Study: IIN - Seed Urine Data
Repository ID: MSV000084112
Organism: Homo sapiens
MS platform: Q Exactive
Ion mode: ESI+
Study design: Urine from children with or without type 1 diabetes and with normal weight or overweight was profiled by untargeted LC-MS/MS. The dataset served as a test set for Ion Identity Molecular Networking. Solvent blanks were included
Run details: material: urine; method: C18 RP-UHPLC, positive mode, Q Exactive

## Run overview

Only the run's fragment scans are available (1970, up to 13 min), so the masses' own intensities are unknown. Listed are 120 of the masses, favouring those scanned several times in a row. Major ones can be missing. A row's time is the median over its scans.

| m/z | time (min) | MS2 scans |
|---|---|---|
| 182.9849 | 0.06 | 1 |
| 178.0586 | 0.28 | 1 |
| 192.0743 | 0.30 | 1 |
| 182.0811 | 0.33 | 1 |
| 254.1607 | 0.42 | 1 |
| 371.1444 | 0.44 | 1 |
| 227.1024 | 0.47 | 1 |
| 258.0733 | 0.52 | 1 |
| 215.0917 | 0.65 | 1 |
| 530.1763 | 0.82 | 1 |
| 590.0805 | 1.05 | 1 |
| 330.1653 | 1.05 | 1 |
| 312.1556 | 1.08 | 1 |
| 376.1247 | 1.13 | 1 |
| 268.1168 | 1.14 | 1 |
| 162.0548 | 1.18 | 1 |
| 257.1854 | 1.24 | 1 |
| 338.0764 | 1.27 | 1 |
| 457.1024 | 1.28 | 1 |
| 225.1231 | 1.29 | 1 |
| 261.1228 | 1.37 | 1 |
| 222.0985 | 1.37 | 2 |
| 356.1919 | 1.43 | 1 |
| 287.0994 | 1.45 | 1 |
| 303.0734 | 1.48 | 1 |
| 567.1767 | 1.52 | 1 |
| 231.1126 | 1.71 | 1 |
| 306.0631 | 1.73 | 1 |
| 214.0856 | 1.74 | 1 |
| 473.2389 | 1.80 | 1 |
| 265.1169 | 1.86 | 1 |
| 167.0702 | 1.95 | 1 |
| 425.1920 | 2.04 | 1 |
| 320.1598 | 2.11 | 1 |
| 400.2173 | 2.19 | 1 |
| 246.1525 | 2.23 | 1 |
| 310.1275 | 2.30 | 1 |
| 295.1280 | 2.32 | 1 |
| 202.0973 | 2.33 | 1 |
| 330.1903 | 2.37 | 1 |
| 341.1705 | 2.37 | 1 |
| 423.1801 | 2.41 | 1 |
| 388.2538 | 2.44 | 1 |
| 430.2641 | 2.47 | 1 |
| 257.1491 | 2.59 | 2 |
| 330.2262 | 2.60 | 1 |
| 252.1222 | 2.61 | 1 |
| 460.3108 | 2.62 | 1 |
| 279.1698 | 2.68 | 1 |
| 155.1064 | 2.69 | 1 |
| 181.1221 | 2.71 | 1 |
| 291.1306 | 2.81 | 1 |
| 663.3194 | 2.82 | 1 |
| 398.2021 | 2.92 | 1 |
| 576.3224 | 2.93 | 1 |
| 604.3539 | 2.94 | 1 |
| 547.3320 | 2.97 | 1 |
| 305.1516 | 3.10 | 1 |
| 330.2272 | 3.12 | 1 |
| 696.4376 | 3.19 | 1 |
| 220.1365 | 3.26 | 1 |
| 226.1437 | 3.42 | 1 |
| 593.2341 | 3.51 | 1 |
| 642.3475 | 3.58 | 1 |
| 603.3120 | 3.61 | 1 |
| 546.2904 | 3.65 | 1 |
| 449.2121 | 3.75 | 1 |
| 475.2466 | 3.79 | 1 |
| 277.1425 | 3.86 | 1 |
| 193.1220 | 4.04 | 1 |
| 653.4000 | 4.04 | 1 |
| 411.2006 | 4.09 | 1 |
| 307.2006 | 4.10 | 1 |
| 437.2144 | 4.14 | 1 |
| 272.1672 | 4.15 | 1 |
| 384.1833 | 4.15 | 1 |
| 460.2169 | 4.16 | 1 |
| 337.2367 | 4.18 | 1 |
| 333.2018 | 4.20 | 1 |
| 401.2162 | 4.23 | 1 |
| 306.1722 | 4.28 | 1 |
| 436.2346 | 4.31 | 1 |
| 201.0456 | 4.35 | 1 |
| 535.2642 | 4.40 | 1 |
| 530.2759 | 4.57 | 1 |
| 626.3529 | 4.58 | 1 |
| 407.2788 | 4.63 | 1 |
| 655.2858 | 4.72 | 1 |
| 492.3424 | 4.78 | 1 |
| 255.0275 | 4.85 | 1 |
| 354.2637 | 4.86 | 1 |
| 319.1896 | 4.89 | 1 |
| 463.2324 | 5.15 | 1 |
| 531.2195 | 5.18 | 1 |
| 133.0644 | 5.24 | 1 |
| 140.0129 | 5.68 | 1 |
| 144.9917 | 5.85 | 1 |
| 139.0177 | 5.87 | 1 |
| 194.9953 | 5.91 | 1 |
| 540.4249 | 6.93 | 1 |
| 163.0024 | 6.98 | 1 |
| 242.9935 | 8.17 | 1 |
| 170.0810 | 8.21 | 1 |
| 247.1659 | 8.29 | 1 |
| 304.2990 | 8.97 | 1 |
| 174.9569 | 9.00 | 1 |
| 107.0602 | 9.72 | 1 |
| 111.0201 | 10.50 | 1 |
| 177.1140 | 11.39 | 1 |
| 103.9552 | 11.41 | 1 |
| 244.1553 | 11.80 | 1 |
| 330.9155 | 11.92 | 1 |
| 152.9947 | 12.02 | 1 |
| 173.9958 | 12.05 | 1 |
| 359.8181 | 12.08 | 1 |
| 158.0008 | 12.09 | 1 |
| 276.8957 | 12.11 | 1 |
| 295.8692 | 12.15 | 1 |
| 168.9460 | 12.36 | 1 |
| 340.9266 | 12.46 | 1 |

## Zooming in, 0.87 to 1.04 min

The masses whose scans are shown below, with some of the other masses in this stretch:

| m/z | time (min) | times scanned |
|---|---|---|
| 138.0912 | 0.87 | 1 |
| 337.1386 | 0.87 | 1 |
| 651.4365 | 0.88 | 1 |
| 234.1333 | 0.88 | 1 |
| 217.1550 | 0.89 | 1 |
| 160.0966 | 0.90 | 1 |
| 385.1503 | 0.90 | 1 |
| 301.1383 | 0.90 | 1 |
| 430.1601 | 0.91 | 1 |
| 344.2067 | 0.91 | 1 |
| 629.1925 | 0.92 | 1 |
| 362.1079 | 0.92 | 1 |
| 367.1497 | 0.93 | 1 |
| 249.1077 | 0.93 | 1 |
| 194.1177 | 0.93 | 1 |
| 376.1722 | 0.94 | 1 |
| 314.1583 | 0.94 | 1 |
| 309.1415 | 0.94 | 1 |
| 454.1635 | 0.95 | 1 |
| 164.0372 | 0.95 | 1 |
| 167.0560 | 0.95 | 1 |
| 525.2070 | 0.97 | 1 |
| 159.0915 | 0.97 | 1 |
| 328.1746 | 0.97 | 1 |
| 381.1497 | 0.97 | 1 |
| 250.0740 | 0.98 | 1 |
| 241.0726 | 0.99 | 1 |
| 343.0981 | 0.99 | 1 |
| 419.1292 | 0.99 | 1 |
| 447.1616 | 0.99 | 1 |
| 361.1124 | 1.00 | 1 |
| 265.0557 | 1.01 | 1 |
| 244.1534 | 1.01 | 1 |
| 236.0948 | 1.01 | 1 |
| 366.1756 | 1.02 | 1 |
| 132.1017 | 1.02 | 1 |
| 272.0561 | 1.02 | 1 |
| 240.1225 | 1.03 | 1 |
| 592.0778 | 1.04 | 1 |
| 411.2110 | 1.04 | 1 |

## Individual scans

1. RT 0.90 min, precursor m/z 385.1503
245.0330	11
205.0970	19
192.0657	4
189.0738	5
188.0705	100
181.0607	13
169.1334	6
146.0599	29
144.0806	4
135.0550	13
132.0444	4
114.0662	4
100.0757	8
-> Ranked ion formulas (unconfirmed): C19H21N4O5+ 0.54. The first would be C19H20N4O5 as [M+H]+. Under C19H21N4O5+: fragments: 205.0970 C11H13N2O2+, 188.0705 C11H10NO2+, 181.0607 C8H9N2O3+, 146.0599 C9H8NO+, 135.0550 C7H7N2O+, 114.0662 C4H8N3O+, 100.0757 C5H10NO+.

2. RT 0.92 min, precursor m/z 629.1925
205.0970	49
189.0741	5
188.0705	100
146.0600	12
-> Best formula C32H31F3N2O6S as [M+H]+; not identified further.
Assigned peaks:
- m/z 146.0600 C9H8NO+
- m/z 205.0970 C11H13N2O2+

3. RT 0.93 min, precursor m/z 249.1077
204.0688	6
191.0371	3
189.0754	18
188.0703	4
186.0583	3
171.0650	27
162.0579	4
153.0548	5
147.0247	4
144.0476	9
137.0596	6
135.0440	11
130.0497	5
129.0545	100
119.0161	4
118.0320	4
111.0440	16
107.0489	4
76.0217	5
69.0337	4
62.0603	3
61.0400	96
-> Likely formula C9H16N2O6 ([M+H]+, ion C9H17N2O6+).
Assigned peaks:
- m/z 111.0440 C6H7O2+ (C3H10N2O4 lost)
- m/z 129.0545 C6H9O3+ (C3H8N2O3 lost)
- m/z 130.0497 C5H8NO3+ (C4H9NO3 lost)
- m/z 135.0440 C8H7O2+
- m/z 137.0596 C8H9O2+
- m/z 153.0548 C8H9O3+
- m/z 171.0650 C8H11O4+ (CH6N2O2 lost)
- m/z 189.0754 C8H13O5+ (CH4N2O lost)

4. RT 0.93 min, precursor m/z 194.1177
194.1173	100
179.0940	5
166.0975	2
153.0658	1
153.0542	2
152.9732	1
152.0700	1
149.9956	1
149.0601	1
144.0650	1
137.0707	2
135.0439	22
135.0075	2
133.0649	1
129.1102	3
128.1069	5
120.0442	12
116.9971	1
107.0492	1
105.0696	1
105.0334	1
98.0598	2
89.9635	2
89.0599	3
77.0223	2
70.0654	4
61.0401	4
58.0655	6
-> Likely formula C11H15NO2 ([M+H]+, ion C11H16NO2+).
Assigned peaks:
- m/z 58.0655 C3H8N+ (C8H8O2 lost)
- m/z 70.0654 C4H8N+ (C7H8O2 lost)
- m/z 98.0598 C5H8NO+ (C6H8O lost)
- m/z 105.0334 C7H5O+ (C4H11NO lost)
- m/z 105.0696 C8H9+ (C3H7NO2 lost)
- m/z 107.0492 C7H7O+ (C4H9NO lost)
- m/z 120.0442 C7H6NO+ (C4H10O lost)
- m/z 128.1069 C7H14NO+ (C4H2O lost)
- m/z 133.0649 C9H9O+ (C2H7NO lost)
- m/z 135.0439 C8H7O2+ (C3H9N lost)
- m/z 149.0601 C9H9O2+ (C2H7N lost)
- m/z 152.0700 C8H10NO2+ (C3H6 lost)
- m/z 179.0940 C10H13NO2+•
- m/z 194.1173 precursor

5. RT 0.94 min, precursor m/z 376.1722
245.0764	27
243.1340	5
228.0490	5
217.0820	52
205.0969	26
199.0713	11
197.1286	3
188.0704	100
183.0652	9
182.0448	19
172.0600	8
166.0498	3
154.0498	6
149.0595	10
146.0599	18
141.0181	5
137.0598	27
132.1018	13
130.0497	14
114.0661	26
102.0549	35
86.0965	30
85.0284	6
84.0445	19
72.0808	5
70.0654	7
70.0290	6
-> [M+H]+ of C15H25N3O8; a weak lead is Leu-Asp-Glu, CC(C)CC(N)C(=O)NC(CC(=O)O)C(=O)NC(CCC(=O)O)C(=O)O or something close to it. Class: Polypeptides.
Assigned peaks:
- m/z 70.0290 C3H4NO+
- m/z 70.0654 C4H8N+
- m/z 72.0808 C4H10N+
- m/z 84.0445 C4H6NO+
- m/z 85.0284 C4H5O2+
- m/z 86.0965 C5H12N+
- m/z 102.0549 C4H8NO2+
- m/z 114.0661 C4H8N3O+
- m/z 130.0497 C5H8NO3+
- m/z 132.1018 C6H14NO2+
- m/z 137.0598 C8H9O2+
- m/z 141.0181 C6H5O4+
- m/z 146.0599 C9H8NO+
- m/z 149.0595 C9H9O2+
- m/z 154.0498 C7H8NO3+
- m/z 172.0600 C7H10NO4+
- m/z 182.0448 C8H8NO4+ (C7H18N2O4 lost)
- m/z 183.0652 C9H11O4+ (C6H15N3O4 lost)
- m/z 188.0704 C11H10NO2+
- m/z 199.0713 C8H11N2O4+ (C7H15NO4 lost)
- m/z 205.0969 C11H13N2O2+
- m/z 217.0820 C8H13N2O5+ (C7H13NO3 lost)
- m/z 243.1340 C11H19N2O4+ (C4H7NO4 lost)
- m/z 245.0764 C9H13N2O6+ (C6H13NO2 lost)

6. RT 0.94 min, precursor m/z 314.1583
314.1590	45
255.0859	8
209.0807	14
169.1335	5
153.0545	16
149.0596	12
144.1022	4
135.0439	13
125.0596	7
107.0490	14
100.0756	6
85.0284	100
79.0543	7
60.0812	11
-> Likely formula C15H23NO6 ([M+H]+, ion C15H24NO6+). Class: Fatty Acyls.
Assigned peaks:
- m/z 60.0812 C3H10N+
- m/z 79.0543 C6H7+
- m/z 85.0284 C4H5O2+
- m/z 100.0756 C5H10NO+
- m/z 107.0490 C7H7O+
- m/z 125.0596 C7H9O2+ (C8H15NO4 lost)
- m/z 135.0439 C8H7O2+ (C7H17NO4 lost)
- m/z 149.0596 C9H9O2+ (C6H15NO4 lost)
- m/z 153.0545 C8H9O3+ (C7H15NO3 lost)
- m/z 209.0807 C11H13O4+ (C4H11NO2 lost)
- m/z 255.0859 C12H15O6+ (C3H9N lost)
- m/z 314.1590 precursor

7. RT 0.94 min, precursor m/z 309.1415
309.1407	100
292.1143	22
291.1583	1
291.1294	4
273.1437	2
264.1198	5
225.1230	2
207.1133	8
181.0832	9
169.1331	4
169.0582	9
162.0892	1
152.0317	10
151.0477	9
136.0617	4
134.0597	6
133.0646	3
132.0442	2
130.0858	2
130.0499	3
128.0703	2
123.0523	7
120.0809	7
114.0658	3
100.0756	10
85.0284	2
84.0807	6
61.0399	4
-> Likely formula C13H22N2O5 ([M+Na]+, ion C13H22N2NaO5+).
Assigned peaks:
- m/z 84.0807 C5H10N+
- m/z 85.0284 C4H5O2+
- m/z 100.0756 C5H10NO+
- m/z 120.0809 C8H10N+ (C5H12NNaO5 lost)
- m/z 123.0523 C4H8N2NaO+ (C9H14O4 lost)
- m/z 128.0703 C6H10NO2+ (C7H12NNaO3 lost)
- m/z 130.0499 C5H8NO3+ (C8H14NNaO2 lost)
- m/z 130.0858 C6H12NO2+ (C7H10NNaO3 lost)
- m/z 132.0442 C8H6NO+
- m/z 133.0646 C9H9O+
- m/z 134.0597 C8H8NO+
- m/z 151.0477 C5H8N2NaO2+ (C8H14O3 lost)
- m/z 152.0317 C5H7NNaO3+ (C8H15NO2 lost)
- m/z 162.0892 C8H13NNaO+ (C5H9NO4 lost)
- m/z 169.0582 C5H10N2NaO3+ (C8H12O2 lost)
- m/z 169.1331 C9H17N2O+ (C4H5NaO4 lost)
- m/z 181.0832 C8H14NaO3+ (C5H8N2O2 lost)
- m/z 207.1133 C11H15N2O2+
- m/z 225.1230 C11H17N2O3+ (C2H5NaO2 lost)
- m/z 264.1198 C12H19NNaO4+ (CH3NO lost)
- m/z 273.1437 C12H21N2O5+ (CHNa lost)
- m/z 292.1143 C13H19NNaO5+ (NH3 lost)
- m/z 309.1407 precursor

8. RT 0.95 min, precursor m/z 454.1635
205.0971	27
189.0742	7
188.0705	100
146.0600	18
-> Ranked ion formulas (unconfirmed): C20H28N3O7S+ 0.76. The first would be C20H27N3O7S as [M+H]+. Under C20H28N3O7S+: assigned product ions: 205.0971 C11H13N2O2+, 188.0705 C11H10NO2+, 146.0600 C9H8NO+.

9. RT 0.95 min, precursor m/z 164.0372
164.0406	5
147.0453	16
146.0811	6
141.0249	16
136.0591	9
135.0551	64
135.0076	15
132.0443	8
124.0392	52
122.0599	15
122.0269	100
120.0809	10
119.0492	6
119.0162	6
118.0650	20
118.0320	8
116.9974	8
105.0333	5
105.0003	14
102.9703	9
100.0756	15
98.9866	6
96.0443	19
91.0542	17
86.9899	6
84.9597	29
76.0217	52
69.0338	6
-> Likely formula C5H9NO3S ([M+H]+, ion C5H10NO3S+). Some main peaks are unassigned, so the spectrum may be mixed.

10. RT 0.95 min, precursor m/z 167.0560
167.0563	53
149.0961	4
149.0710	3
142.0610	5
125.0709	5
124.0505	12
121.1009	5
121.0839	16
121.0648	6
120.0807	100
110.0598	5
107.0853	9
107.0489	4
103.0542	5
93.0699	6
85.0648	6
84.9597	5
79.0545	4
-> Likely formula C6H6N4O2 ([M+H]+, ion C6H7N4O2+). Some main peaks are unassigned, so the spectrum may be mixed.

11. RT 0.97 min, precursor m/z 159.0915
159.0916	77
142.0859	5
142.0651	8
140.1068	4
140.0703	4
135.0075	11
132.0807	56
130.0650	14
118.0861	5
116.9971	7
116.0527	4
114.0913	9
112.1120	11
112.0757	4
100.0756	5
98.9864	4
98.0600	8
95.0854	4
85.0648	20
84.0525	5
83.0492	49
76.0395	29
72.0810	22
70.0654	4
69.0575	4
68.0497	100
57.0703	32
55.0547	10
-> Ion formula probably C10H11N2+.
Assigned peaks:
- m/z 55.0547 C4H7+ (C6H4N2 lost)
- m/z 68.0497 C4H6N+ (C6H5N lost)
- m/z 130.0650 C9H8N+ (CH3N lost)
- m/z 132.0807 C9H10N+ (HCN lost)
- m/z 142.0651 C10H8N+ (NH3 lost)
- m/z 159.0916 precursor

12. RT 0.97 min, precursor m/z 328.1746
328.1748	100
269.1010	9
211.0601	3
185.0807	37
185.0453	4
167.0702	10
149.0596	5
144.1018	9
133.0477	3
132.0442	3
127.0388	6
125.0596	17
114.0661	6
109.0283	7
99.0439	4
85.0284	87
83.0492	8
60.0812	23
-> Likely formula C16H25NO6 ([M+H]+, ion C16H26NO6+). Class: Fatty Acyls.
Assigned peaks:
- m/z 60.0812 C3H10N+
- m/z 83.0492 C5H7O+
- m/z 85.0284 C4H5O2+
- m/z 99.0439 C5H7O2+
- m/z 109.0283 C6H5O2+
- m/z 125.0596 C7H9O2+
- m/z 127.0388 C6H7O3+
- m/z 144.1018 C7H14NO2+ (C9H12O4 lost)
- m/z 149.0596 C9H9O2+ (C7H17NO4 lost)
- m/z 167.0702 C9H11O3+ (C7H15NO3 lost)
- m/z 185.0453 C8H9O5+ (C8H17NO lost)
- m/z 185.0807 C9H13O4+ (C7H13NO2 lost)
- m/z 269.1010 C13H17O6+ (C3H9N lost)
- m/z 328.1748 precursor

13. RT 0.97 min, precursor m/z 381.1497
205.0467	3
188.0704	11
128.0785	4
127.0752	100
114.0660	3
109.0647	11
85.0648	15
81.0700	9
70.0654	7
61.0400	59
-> Low-mass fragments fit 127.0752 C7H11O2+, 109.0647 C7H9O+, 85.0648 C5H9O+, 81.0700 C6H9+, 70.0654 C4H8N+.

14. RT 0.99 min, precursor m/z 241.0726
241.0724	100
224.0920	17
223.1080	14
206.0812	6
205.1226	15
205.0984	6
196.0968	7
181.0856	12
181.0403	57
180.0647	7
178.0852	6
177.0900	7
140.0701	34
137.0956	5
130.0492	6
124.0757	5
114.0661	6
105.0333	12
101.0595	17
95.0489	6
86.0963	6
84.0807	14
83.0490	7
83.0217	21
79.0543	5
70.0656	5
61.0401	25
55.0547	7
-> Low-mass fragments fit 124.0757 C7H10NO+, 101.0595 C5H9O2+, 95.0489 C6H7O+, 86.0963 C5H12N+, 84.0807 C5H10N+, 83.0490 C5H7O+, 79.0543 C6H7+, 70.0656 C4H8N+, 55.0547 C4H7+.

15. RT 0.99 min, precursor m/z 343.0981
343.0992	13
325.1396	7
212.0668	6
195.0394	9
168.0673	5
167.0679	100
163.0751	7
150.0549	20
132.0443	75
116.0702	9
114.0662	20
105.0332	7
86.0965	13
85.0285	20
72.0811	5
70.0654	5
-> Low-mass fragments fit 116.0702 C5H10NO2+, 114.0662 C4H8N3O+, 86.0965 C5H12N+, 85.0285 C4H5O2+, 70.0654 C4H8N+.

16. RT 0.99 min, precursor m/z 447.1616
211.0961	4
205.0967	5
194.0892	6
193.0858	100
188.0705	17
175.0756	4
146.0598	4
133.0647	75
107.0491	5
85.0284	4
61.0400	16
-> No confident match or formula.

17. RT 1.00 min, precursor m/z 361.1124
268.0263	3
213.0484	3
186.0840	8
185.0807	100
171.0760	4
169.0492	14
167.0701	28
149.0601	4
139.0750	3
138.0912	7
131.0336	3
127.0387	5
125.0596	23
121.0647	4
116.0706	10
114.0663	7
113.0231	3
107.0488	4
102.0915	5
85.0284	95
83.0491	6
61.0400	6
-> Likely formula C15H20O10 ([M+H]+, ion C15H21O10+). Class: Organooxygen compounds.
Assigned peaks:
- m/z 83.0491 C5H7O+
- m/z 85.0284 C4H5O2+
- m/z 121.0647 C8H9O+
- m/z 125.0596 C7H9O2+
- m/z 127.0387 C6H7O3+
- m/z 167.0701 C9H11O3+ (C6H10O7 lost)
- m/z 169.0492 C8H9O4+ (C7H12O6 lost)
- m/z 185.0807 C9H13O4+ (C6H8O6 lost)

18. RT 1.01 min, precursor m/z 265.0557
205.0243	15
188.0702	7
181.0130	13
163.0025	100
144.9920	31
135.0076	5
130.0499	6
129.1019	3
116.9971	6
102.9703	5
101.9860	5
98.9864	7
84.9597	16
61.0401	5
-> Low-mass fragments fit 130.0499 C5H8NO3+. Ranked ion formulas (unconfirmed): C6H15N2NaO6P+ 0.20.

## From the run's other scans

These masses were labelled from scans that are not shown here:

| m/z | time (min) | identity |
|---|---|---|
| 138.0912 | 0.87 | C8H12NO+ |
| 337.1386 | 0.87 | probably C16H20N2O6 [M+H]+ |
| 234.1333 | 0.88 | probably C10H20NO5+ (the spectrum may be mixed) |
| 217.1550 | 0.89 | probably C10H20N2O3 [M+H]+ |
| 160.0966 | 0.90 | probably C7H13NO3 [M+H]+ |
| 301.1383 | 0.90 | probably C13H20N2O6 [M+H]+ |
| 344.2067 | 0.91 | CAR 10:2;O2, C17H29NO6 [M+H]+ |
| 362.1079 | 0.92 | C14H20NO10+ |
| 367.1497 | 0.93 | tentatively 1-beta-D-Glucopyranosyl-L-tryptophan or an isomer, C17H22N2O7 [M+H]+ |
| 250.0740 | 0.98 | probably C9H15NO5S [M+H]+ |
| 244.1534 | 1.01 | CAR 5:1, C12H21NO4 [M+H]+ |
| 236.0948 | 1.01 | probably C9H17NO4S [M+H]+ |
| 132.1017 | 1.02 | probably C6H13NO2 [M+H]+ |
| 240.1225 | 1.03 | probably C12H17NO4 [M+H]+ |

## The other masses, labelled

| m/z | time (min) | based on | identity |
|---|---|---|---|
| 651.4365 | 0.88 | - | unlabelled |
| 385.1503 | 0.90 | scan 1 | unlabelled |
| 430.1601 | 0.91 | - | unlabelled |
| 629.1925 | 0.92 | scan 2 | probably C32H31F3N2O6S [M+H]+ |
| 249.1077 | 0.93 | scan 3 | probably C9H16N2O6 [M+H]+ |
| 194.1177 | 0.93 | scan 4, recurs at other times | probably C11H15NO2 [M+H]+ (perhaps background, or a peak's tail) |
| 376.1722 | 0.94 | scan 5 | tentatively Leu-Asp-Glu or an isomer, C15H25N3O8 [M+H]+ |
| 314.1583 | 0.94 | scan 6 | probably C15H23NO6 [M+H]+ |
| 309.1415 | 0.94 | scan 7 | probably C13H22N2O5 [M+Na]+ |
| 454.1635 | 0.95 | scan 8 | unlabelled |
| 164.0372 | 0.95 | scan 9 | probably C5H9NO3S [M+H]+ (the spectrum may be mixed) |
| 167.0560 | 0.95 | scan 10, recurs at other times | probably C6H6N4O2 [M+H]+ (the spectrum may be mixed) (perhaps background, or a peak's tail) |
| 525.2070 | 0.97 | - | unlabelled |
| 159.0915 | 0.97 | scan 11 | tentatively C10H11N2+ |
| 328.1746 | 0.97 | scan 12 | probably C16H25NO6 [M+H]+ |
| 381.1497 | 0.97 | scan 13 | unlabelled |
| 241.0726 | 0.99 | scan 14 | unlabelled |
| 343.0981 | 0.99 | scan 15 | unlabelled |
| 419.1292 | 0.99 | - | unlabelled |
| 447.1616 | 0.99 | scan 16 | unlabelled |
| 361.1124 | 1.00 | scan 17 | probably C15H20O10 [M+H]+ |
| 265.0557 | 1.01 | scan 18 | unlabelled |
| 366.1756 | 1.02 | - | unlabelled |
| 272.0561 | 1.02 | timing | probably [M+Na]+ of the molecule that gives 250.0740 (C9H15NO5S) |
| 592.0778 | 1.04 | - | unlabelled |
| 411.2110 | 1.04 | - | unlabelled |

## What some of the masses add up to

- At 0.98 min, 2 masses probably come from one molecule, C9H15NO5S: 250.0740 [M+H]+ and 272.0561 [M+Na]+.